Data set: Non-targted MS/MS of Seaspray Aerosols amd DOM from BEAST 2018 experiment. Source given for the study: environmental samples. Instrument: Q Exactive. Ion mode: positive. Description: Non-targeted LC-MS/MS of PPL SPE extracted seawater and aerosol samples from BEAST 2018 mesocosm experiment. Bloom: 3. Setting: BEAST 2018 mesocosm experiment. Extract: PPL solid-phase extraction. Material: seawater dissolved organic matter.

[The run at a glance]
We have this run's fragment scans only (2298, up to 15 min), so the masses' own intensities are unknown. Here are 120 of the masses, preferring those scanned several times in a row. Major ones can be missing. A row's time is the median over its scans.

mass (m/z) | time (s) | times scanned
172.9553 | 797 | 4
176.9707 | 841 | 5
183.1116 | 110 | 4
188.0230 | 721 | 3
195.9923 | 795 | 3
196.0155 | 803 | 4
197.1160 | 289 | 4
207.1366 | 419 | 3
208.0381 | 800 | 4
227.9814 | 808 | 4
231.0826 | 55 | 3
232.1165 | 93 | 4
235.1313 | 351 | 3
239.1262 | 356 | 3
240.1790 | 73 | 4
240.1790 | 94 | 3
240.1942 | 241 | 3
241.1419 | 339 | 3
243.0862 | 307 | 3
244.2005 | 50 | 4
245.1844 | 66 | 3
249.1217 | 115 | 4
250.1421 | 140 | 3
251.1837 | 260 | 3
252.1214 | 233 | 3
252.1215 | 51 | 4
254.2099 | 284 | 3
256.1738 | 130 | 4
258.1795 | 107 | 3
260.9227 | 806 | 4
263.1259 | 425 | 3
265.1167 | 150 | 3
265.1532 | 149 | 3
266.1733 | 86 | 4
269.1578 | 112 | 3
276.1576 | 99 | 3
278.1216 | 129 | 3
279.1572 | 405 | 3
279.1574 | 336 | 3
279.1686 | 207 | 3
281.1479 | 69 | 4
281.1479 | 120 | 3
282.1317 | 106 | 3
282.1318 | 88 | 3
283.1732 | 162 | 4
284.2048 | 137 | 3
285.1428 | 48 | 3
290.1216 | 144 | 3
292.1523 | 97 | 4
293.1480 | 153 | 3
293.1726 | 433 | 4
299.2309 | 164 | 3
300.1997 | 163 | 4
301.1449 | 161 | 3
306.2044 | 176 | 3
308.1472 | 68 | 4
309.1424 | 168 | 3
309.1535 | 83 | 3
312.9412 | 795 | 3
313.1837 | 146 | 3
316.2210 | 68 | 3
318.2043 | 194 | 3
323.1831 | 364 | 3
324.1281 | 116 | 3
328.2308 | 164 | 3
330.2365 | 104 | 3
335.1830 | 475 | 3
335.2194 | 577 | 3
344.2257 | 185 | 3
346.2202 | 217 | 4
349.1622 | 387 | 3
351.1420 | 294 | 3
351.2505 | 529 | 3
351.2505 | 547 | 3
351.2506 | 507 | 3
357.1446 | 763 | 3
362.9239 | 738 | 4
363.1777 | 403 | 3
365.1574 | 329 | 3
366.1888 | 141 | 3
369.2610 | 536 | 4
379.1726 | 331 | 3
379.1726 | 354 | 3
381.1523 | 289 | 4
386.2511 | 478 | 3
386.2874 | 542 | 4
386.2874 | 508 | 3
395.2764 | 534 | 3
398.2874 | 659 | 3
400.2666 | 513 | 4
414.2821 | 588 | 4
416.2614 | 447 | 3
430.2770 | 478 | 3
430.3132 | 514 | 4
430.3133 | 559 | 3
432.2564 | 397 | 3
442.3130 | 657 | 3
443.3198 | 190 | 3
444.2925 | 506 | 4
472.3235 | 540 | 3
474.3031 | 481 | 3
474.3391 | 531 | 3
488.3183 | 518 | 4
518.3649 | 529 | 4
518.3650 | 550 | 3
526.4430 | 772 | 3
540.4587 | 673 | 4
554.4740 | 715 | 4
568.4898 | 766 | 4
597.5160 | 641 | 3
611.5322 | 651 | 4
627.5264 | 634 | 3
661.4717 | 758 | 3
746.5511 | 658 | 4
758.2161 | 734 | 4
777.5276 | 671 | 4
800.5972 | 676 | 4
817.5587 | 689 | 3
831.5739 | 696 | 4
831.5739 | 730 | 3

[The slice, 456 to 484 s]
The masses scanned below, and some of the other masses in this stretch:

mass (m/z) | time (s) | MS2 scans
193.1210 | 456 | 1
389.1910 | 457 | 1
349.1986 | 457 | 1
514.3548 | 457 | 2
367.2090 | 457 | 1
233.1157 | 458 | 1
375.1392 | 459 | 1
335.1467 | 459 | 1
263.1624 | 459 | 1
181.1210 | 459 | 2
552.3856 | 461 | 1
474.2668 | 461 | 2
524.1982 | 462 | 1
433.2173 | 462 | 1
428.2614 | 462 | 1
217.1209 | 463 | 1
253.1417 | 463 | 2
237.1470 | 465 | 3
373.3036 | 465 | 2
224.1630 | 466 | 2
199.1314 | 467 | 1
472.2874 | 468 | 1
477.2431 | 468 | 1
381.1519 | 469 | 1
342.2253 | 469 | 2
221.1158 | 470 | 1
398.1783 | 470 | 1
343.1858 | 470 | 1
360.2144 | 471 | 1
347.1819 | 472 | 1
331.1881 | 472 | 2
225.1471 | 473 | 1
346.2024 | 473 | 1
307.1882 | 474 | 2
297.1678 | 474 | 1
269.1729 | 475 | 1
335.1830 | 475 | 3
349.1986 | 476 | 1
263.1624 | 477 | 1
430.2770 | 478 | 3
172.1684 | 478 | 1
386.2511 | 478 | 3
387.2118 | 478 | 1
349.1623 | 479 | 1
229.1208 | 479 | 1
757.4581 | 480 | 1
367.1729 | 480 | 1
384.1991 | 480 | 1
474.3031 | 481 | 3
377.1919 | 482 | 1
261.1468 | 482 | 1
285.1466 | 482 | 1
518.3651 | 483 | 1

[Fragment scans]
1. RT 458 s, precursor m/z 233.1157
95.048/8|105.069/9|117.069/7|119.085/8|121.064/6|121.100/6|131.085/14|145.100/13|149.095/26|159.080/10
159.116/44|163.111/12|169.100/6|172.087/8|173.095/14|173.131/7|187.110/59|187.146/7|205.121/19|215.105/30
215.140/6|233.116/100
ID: Ion formula C14H17O3+; adduct and structure open. (p = 1.00).
Fragment ions: 95.048 C6H7O+ loss of C8H10O2; 105.069 C8H9+ loss of C6H8O3; 117.069 C9H9+ loss of C5H8O3; 119.085 C9H11+ loss of C5H6O3; 121.064 C8H9O+ loss of C6H8O2; 121.100 C9H13+ loss of C5H4O3; 131.085 C10H11+ loss of C4H6O3; 145.100 C11H13+ loss of C3H4O3; 149.095 C10H13O+ loss of C4H4O2; 159.080 C11H11O+ loss of C3H6O2; 159.116 C12H15+ loss of C2H2O3; 163.111 C11H15O+ loss of C3H2O2; 169.100 C13H13+ loss of CH2O2 + H2O; 172.087 C12H12O+•; 173.095 C12H13O+ loss of C2H4O2; 187.110 C13H15O+ loss of CH2O2; 205.121 C13H17O2+ loss of CO; 215.105 C14H15O2+ loss of H2O; 233.116 C14H17O3+ (precursor)

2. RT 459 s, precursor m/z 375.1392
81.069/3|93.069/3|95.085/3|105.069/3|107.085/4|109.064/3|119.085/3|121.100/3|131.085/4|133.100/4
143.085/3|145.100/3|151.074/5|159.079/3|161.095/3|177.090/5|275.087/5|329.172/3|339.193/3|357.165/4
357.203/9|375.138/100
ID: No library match. Formula: undetermined. By mass alone: 151.074 C9H11O2+, 145.100 C11H13+, 143.085 C11H11+, 133.100 C10H13+, 131.085 C10H11+, 121.100 C9H13+, 119.085 C9H11+, 109.064 C7H9O+, 107.085 C8H11+, 105.069 C8H9+, 95.085 C7H11+, 93.069 C7H9+, 81.069 C6H9+.

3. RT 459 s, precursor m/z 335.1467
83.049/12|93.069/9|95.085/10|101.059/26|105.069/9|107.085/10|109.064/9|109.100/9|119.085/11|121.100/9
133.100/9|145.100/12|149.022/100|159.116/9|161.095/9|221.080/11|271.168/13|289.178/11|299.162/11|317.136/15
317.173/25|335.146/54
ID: Ion formula C18H23O6+; adduct and structure open. (p = 0.98).
Fragment ions: 83.049 C5H7O+; 93.069 C7H9+; 95.085 C7H11+; 101.059 C5H9O2+; 105.069 C8H9+; 107.085 C8H11+; 109.064 C7H9O+; 109.100 C8H13+; 119.085 C9H11+; 121.100 C9H13+; 133.100 C10H13+; 145.100 C11H13+ loss of C7H10O6; 149.022 C8H5O3+ loss of C10H18O3; 159.116 C12H15+ loss of C6H8O6; 161.095 C11H13O+ loss of C7H10O5; 221.080 C12H13O4+ loss of C6H10O2; 317.136 C18H21O5+ loss of H2O; 335.146 C18H23O6+ (precursor)

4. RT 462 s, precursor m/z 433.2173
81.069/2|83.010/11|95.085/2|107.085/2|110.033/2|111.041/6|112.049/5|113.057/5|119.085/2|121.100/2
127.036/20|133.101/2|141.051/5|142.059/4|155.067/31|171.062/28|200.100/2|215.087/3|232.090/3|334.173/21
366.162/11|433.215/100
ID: Likely formula C22H34O7 ([M+Na]+, ion C22H34NaO7+). Another ion of the same compound would help confirm this. (p = 0.90).
Fragment ions: 81.069 C6H9+; 83.010 C2H4NaO2+; 95.085 C7H11+; 107.085 C8H11+; 111.041 C4H8NaO2+; 113.057 C4H10NaO2+; 119.085 C9H11+; 121.100 C9H13+; 127.036 C4H8NaO3+; 133.101 C10H13+; 141.051 C5H10NaO3+; 155.067 C6H12NaO3+; 171.062 C6H12NaO4+; 215.087 C8H16NaO5+; 334.173 C17H27NaO5+•; 366.162 C17H27NaO7+•; 433.215 C22H34NaO7+ (precursor)

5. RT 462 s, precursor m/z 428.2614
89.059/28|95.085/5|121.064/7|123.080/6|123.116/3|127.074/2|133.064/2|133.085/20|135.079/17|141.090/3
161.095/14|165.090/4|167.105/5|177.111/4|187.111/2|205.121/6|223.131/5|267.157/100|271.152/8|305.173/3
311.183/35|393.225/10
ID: Comes out with scan 4, and the two masses fit one molecule, C22H34O7, as [M+Na]+ there and [M+NH4]+ here. So this ion is probably C22H38NO7+.
Fragment ions: 89.059 C4H9O2+; 95.085 C7H11+; 121.064 C8H9O+; 123.080 C8H11O+; 133.085 C6H13O3+; 135.079 C9H11O+; 161.095 C11H13O+; 165.090 C10H13O2+; 167.105 C10H15O2+; 205.121 C13H17O2+; 223.131 C13H19O3+; 267.157 C15H23O4+ loss of C7H15NO3; 271.152 C14H23O5+ loss of C8H15NO2; 311.183 C17H27O5+ loss of C5H11NO2; 393.225 C22H33O6+ loss of H2O + NH3

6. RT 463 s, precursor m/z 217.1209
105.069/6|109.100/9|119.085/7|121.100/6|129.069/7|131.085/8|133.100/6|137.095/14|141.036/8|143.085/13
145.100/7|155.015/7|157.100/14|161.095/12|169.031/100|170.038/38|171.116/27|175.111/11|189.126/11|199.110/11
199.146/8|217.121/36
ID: Ion formula C14H17O2+; adduct and structure open.

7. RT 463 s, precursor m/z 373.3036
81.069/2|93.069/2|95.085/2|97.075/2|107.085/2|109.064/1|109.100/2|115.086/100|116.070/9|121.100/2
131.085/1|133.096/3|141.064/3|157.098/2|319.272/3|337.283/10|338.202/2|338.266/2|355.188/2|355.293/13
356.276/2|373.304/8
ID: Likely formula C20H40N2O4 ([M+H]+, ion C20H41N2O4+). (p = 0.98). Likely class: Carboxylic acids and derivatives.
Fragment ions: 115.086 C5H11N2O+; 116.070 C5H10NO2+; 337.283 C20H37N2O2+ loss of 2 H2O; 355.293 C20H39N2O3+ loss of H2O; 373.304 C20H41N2O4+ (precursor)

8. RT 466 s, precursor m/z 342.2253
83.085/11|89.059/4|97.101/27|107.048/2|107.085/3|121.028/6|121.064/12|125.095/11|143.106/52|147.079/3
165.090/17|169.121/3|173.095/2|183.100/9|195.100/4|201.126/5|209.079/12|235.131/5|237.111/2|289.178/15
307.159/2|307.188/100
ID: Likely formula C18H28O5 ([M+NH4]+, ion C18H32NO5+). (p = 0.97).
Fragment ions: 83.085 C6H11+; 97.101 C7H13+; 121.028 C7H5O2+; 121.064 C8H9O+; 125.095 C8H13O+; 143.106 C8H15O2+ loss of C10H17NO3; 165.090 C10H13O2+ loss of C8H19NO3; 183.100 C10H15O3+ loss of C8H17NO2; 289.178 C18H25O3+ loss of 2 H2O + NH3; 307.188 C18H27O4+ loss of H2O + NH3

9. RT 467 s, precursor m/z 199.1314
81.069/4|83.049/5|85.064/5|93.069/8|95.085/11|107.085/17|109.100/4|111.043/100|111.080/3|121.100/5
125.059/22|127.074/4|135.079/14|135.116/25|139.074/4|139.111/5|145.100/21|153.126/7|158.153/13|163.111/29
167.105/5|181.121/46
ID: Ion formula C11H19O3+; adduct and structure open. (p = 1.00).
Fragment ions: 83.049 C5H7O+ loss of C6H12O2; 85.064 C5H9O+ loss of C6H10O2; 93.069 C7H9+ loss of C4H10O3; 95.085 C7H11+ loss of C4H8O3; 107.085 C8H11+ loss of C3H8O3; 111.043 C6H7O2+ loss of C5H12O; 121.100 C9H13+ loss of C2H6O3; 125.059 C7H9O2+ loss of C4H10O; 135.079 C9H11O+; 135.116 C10H15+ loss of CH2O2 + H2O; 139.074 C8H11O2+ loss of C3H8O; 139.111 C9H15O+ loss of C2H4O2; 145.100 C11H13+ loss of 3 H2O; 153.126 C10H17O+ loss of CH2O2; 163.111 C11H15O+ loss of 2 H2O; 167.105 C10H15O2+ loss of CH4O; 181.121 C11H17O2+ loss of H2O

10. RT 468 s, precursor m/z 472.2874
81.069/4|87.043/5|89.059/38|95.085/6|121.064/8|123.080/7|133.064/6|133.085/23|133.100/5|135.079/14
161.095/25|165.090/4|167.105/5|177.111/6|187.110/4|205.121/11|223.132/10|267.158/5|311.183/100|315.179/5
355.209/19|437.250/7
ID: Likely formula C24H38O8 ([M+NH4]+, ion C24H42NO8+). (p = 0.92).
Fragment ions: 87.043 C4H7O2+; 89.059 C4H9O2+; 95.085 C7H11+; 121.064 C8H9O+; 123.080 C8H11O+; 133.064 C9H9O+; 133.085 C6H13O3+; 133.100 C10H13+; 135.079 C9H11O+; 161.095 C11H13O+; 167.105 C10H15O2+; 177.111 C8H17O4+; 187.110 C13H15O+; 205.121 C13H17O2+; 223.132 C13H19O3+; 267.158 C15H23O4+; 311.183 C17H27O5+ loss of C7H15NO3; 315.179 C16H27O6+ loss of C8H15NO2; 355.209 C19H31O6+ loss of C5H11NO2; 437.250 C24H37O7+ loss of H2O + NH3

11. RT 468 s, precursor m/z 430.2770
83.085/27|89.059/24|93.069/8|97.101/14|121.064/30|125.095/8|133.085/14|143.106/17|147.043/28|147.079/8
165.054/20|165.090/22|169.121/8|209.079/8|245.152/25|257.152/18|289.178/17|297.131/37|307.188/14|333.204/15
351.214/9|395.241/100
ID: Best ion formula, uncertain: C22H40NO7+. (p = 0.72).
Fragment ions: 83.085 C6H11+; 89.059 C4H9O2+; 93.069 C7H9+; 97.101 C7H13+; 121.064 C8H9O+; 125.095 C8H13O+; 133.085 C6H13O3+; 143.106 C8H15O2+; 147.043 C9H7O2+; 147.079 C10H11O+; 165.054 C9H9O3+; 165.090 C10H13O2+; 169.121 C10H17O2+; 209.079 C11H13O4+; 333.204 C20H29O4+; 351.214 C20H31O5+; 395.241 C22H35O6+ loss of H2O + NH3

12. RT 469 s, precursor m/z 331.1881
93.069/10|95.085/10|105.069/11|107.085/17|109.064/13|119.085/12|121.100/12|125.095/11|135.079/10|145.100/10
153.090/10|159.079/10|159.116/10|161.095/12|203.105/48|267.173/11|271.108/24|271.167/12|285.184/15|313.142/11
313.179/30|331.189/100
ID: Ion formula C20H27O4+; adduct and structure open. (p = 1.00).
Fragment ions: 93.069 C7H9+; 95.085 C7H11+; 105.069 C8H9+; 107.085 C8H11+; 109.064 C7H9O+; 119.085 C9H11+; 121.100 C9H13+; 125.095 C8H13O+; 135.079 C9H11O+ loss of C11H16O3; 145.100 C11H13+ loss of C9H14O4; 153.090 C9H13O2+ loss of C11H14O2; 159.079 C11H11O+ loss of C9H16O3; 159.116 C12H15+ loss of C8H12O4; 161.095 C11H13O+ loss of C9H14O3; 203.105 C13H15O2+ loss of C7H12O2; 267.173 C19H23O+ loss of CH2O2 + H2O; 271.167 C18H23O2+ loss of C2H4O2; 285.184 C19H25O2+ loss of CH2O2; 331.189 C20H27O4+ (precursor)

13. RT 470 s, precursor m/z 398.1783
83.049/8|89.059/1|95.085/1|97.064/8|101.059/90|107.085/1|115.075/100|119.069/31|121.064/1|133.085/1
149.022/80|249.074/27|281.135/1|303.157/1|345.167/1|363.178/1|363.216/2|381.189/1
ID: Likely formula C19H24O8 ([M+NH4]+, ion C19H28NO8+). (p = 0.99).
Fragment ions: 83.049 C5H7O+; 97.064 C6H9O+; 101.059 C5H9O2+; 115.075 C6H11O2+; 119.069 C5H11O3+; 149.022 C8H5O3+; 249.074 C13H13O5+ loss of C6H15NO3

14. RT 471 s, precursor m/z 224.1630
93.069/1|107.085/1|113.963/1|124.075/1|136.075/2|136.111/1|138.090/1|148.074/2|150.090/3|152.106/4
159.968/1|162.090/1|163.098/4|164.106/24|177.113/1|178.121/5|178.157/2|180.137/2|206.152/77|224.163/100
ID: Likely formula C13H21NO2 ([M+H]+, ion C13H22NO2+). (p = 0.86).
Fragment ions: 150.090 C9H12NO+ loss of C4H10O; 152.106 C9H14NO+ loss of C4H8O; 164.106 C10H14NO+ loss of C3H8O; 178.121 C11H16NO+ loss of C2H6O; 206.152 C13H20NO+ loss of H2O; 224.163 C13H22NO2+ (precursor)

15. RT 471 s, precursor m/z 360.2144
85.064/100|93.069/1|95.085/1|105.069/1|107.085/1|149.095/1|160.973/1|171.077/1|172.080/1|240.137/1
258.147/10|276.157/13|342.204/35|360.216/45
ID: Ion formula C21H30NO4+; adduct and structure open. (p = 0.99).
Fragment ions: 85.064 C5H9O+; 258.147 C16H20NO2+ loss of C5H10O2; 276.157 C16H22NO3+ loss of C5H8O; 342.204 C21H28NO3+ loss of H2O; 360.216 C21H30NO4+ (precursor)

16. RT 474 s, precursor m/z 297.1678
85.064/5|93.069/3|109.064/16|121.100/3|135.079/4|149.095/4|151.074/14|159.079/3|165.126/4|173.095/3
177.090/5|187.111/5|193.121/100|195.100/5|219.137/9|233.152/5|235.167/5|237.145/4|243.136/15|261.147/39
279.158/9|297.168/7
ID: Ion formula C16H25O5+; adduct and structure open. (p = 1.00).
Fragment ions: 85.064 C5H9O+; 109.064 C7H9O+ loss of C9H16O4; 151.074 C9H11O2+ loss of C7H14O3; 177.090 C11H13O2+ loss of C5H12O3; 187.111 C13H15O+; 193.121 C12H17O2+ loss of C4H8O3; 195.100 C11H15O3+ loss of C5H10O2; 219.137 C14H19O2+ loss of C2H6O3; 233.152 C15H21O2+ loss of CH2O2 + H2O; 235.167 C15H23O2+ loss of CH2O3; 243.136 C16H19O2+ loss of 3 H2O; 261.147 C16H21O3+ loss of 2 H2O; 297.168 C16H25O5+ (precursor)

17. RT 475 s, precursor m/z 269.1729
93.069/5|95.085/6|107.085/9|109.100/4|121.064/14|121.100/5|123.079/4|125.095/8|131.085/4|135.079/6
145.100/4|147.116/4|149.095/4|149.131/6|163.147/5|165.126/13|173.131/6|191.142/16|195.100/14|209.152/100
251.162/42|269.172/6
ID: Likely formula C15H24O4 ([M+H]+, ion C15H25O4+). (p = 0.92).
Fragment ions: 93.069 C7H9+ loss of C8H16O4; 95.085 C7H11+ loss of C8H14O4; 107.085 C8H11+ loss of C7H14O4; 109.100 C8H13+ loss of C7H12O4; 121.064 C8H9O+ loss of C7H16O3; 121.100 C9H13+ loss of C6H12O4; 125.095 C8H13O+ loss of C7H12O3; 131.085 C10H11+; 135.079 C9H11O+ loss of C6H14O3; 149.095 C10H13O+ loss of C5H12O3; 149.131 C11H17+ loss of C4H8O4; 163.147 C12H19+ loss of C3H6O4; 165.126 C11H17O+ loss of C4H8O3; 173.131 C13H17+; 191.142 C13H19O+ loss of C2H6O3; 195.100 C11H15O3+ loss of C4H10O; 209.152 C13H21O2+ loss of C2H4O2; 251.162 C15H23O3+ loss of H2O; 269.172 C15H25O4+ (precursor)

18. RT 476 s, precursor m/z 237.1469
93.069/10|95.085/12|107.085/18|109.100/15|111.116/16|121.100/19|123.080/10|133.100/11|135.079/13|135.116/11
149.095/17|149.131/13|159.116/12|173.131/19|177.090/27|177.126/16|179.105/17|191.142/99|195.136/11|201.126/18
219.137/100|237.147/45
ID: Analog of Terrecyclic Acid (C=C1C(=O)CC2C3CCC(C(=O)O)C12CC3(C)C); mass difference -12.0000, -C. So [M+H]+ of C14H20O3. The link is tentative.
Fragment ions: 93.069 C7H9+ loss of C7H12O3; 95.085 C7H11+ loss of C7H10O3; 107.085 C8H11+ loss of C6H10O3; 109.100 C8H13+ loss of C6H8O3; 121.100 C9H13+ loss of C5H8O3; 123.080 C8H11O+ loss of C6H10O2; 133.100 C10H13+ loss of C4H8O3; 135.079 C9H11O+ loss of C5H10O2; 135.116 C10H15+ loss of C4H6O3; 149.095 C10H13O+ loss of C4H8O2; 149.131 C11H17+ loss of C3H4O3; 159.116 C12H15+ loss of C2H6O3; 173.131 C13H17+ loss of CH2O2 + H2O; 177.090 C11H13O2+ loss of C3H8O; 177.126 C12H17O+ loss of C2H4O2; 191.142 C13H19O+ loss of CH2O2; 195.136 C12H19O2+ loss of C2H2O; 201.126 C14H17O+ loss of 2 H2O; 219.137 C14H19O2+ loss of H2O; 237.147 C14H21O3+ (precursor)

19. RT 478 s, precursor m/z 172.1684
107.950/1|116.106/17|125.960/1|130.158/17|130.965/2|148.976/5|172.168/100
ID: Likely formula C10H21NO ([M+H]+, ion C10H22NO+). (p = 0.97). Likely class: Carboxylic acids and derivatives.
Ranked candidates for C10H21NO [M+H]+: 17% N,N-Dibutylacetamide, CCCCN(CCCC)C(C)=O; 83% none of these
Fragment ions: 116.106 C6H14NO+ loss of C4H8; 130.158 C8H20N+ loss of C2H2O; 172.168 C10H22NO+ (precursor)

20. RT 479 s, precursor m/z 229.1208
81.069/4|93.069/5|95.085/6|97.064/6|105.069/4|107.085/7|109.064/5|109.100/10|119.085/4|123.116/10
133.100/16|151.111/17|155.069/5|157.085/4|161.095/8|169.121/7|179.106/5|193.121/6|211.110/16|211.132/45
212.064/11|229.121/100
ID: Ion formula C15H17O2+; adduct and structure open.

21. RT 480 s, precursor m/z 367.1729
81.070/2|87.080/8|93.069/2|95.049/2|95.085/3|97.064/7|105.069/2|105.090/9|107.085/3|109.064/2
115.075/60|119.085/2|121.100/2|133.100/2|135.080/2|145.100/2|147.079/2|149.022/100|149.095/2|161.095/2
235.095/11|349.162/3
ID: Ion formula C19H27O7+; adduct and structure open. (p = 0.98).
Fragment ions: 87.080 C5H11O+; 97.064 C6H9O+; 105.090 C5H13O2+; 115.075 C6H11O2+; 149.022 C8H5O3+; 235.095 C13H15O4+ loss of C6H12O3

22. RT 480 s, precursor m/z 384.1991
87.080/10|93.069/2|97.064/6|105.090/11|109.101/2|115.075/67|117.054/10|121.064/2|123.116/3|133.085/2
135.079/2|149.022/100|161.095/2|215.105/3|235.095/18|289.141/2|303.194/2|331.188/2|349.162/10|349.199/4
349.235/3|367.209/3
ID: Likely formula C19H26O7 ([M+NH4]+, ion C19H30NO7+). (p = 0.97).
Fragment ions: 87.080 C5H11O+; 97.064 C6H9O+; 105.090 C5H13O2+; 115.075 C6H11O2+; 117.054 C5H9O3+; 149.022 C8H5O3+; 235.095 C13H15O4+ loss of C6H15NO3; 349.162 C19H25O6+ loss of H2O + NH3

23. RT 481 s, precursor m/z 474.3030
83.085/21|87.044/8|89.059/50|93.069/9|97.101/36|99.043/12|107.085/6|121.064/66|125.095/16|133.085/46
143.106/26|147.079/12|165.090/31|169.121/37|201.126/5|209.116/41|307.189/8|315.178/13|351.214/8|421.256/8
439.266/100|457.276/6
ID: Likely formula C24H40O8 ([M+NH4]+, ion C24H44NO8+). (p = 0.97).
Fragment ions: 83.085 C6H11+; 87.044 C4H7O2+; 89.059 C4H9O2+; 93.069 C7H9+; 97.101 C7H13+; 99.043 C5H7O2+; 107.085 C8H11+; 121.064 C8H9O+; 125.095 C8H13O+; 133.085 C6H13O3+; 143.106 C8H15O2+; 147.079 C10H11O+; 165.090 C10H13O2+; 169.121 C10H17O2+; 201.126 C14H17O+; 209.116 C12H17O3+; 315.178 C16H27O6+ loss of C8H17NO2; 421.256 C24H37O6+ loss of 2 H2O + NH3; 439.266 C24H39O7+ loss of H2O + NH3; 457.276 C24H41O8+ loss of NH3

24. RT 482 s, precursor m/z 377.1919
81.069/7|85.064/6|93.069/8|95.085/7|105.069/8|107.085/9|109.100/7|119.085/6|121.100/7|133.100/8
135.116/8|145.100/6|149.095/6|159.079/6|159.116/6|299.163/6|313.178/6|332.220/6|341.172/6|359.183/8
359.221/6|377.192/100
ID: Likely formula C21H28O6 ([M+H]+, ion C21H29O6+). (p = 0.84).
Fragment ions: 81.069 C6H9+; 85.064 C5H9O+; 93.069 C7H9+; 95.085 C7H11+; 105.069 C8H9+; 107.085 C8H11+; 109.100 C8H13+; 119.085 C9H11+; 121.100 C9H13+; 133.100 C10H13+; 135.116 C10H15+; 145.100 C11H13+; 149.095 C10H13O+; 159.079 C11H11O+; 159.116 C12H15+; 313.178 C20H25O3+ loss of CH2O2 + H2O; 341.172 C21H25O4+ loss of 2 H2O; 359.183 C21H27O5+ loss of H2O; 377.192 C21H29O6+ (precursor)

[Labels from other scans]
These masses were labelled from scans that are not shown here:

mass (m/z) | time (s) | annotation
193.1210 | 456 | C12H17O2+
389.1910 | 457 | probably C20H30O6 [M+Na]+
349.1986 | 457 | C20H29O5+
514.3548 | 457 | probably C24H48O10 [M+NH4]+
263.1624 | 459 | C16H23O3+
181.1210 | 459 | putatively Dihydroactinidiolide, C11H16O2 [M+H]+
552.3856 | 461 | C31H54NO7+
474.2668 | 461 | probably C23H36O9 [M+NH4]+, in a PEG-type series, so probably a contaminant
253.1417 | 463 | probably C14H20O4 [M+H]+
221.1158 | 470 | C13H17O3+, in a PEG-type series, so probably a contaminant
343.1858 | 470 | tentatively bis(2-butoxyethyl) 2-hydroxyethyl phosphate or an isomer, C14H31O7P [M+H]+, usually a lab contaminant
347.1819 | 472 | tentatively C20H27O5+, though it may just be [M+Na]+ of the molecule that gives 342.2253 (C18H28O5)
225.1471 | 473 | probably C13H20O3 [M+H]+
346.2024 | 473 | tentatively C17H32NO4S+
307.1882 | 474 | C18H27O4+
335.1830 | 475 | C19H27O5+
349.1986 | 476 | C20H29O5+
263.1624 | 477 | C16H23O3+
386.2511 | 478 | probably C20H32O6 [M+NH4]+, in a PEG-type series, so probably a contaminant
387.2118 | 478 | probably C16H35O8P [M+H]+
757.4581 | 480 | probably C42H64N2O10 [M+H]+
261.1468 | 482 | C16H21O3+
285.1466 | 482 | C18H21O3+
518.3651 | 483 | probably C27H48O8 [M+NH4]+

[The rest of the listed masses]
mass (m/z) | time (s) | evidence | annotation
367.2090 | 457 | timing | probably [M+H]+ of the molecule that gives 389.1910 (C20H30O6)
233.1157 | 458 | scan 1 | C14H17O3+
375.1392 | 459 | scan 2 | not assigned
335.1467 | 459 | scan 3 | C18H23O6+
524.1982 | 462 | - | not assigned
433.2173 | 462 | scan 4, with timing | probably [M+Na]+ of the molecule that gives 428.2614 (C22H34O7)
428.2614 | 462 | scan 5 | probably C22H34O7 [M+NH4]+
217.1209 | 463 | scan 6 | probably C14H17O2+
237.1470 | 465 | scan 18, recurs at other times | probably C14H20O3 [M+H]+ (perhaps background, or a peak's tail)
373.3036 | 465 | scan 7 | probably C20H40N2O4 [M+H]+
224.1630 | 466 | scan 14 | probably C13H21NO2 [M+H]+
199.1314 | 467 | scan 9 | C11H19O3+
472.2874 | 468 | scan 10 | probably C24H38O8 [M+NH4]+
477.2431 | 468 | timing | probably [M+Na]+ of the molecule that gives 472.2874 (C24H38O8)
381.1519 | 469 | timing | probably [M+H]+ of the molecule that gives 398.1783 (C19H24O8)
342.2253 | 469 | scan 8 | probably C18H28O5 [M+NH4]+, in a PEG-type series, so probably a contaminant
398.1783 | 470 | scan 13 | probably C19H24O8 [M+NH4]+
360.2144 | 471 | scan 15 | C21H30NO4+
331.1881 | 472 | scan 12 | C20H27O4+
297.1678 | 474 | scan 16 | C16H25O5+
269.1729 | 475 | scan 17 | probably C15H24O4 [M+H]+
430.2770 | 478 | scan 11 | tentatively C22H40NO7+, in a PEG-type series, so probably a contaminant
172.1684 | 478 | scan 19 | probably C10H21NO [M+H]+
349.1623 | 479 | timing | probably [M+H-H2O]+ of the molecule that gives 384.1991 (C19H26O7)
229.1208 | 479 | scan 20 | probably C15H17O2+
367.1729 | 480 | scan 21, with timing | probably [M+H]+ of the molecule that gives 384.1991 (C19H26O7)
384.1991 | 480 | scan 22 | probably C19H26O7 [M+NH4]+
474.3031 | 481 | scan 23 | probably C24H40O8 [M+NH4]+, in a PEG-type series, so probably a contaminant
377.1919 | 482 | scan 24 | probably C21H28O6 [M+H]+

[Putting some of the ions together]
- At 457 s, 2 masses probably come from one molecule, C20H30O6: 389.1910 [M+Na]+ and 367.2090 [M+H]+.
- At 462 s, 2 masses probably come from one molecule, C22H34O7: 428.2614 [M+NH4]+ and 433.2173 [M+Na]+.
- At 468 s, 2 masses probably come from one molecule, C24H38O8: 472.2874 [M+NH4]+ and 477.2431 [M+Na]+.
- At 470 s, 2 masses probably come from one molecule, C19H24O8: 398.1783 [M+NH4]+ and 381.1519 [M+H]+.
- At 480 s, 3 masses probably come from one molecule, C19H26O7: 384.1991 [M+NH4]+, 367.1729 [M+H]+ and 349.1623 [M+H-H2O]+.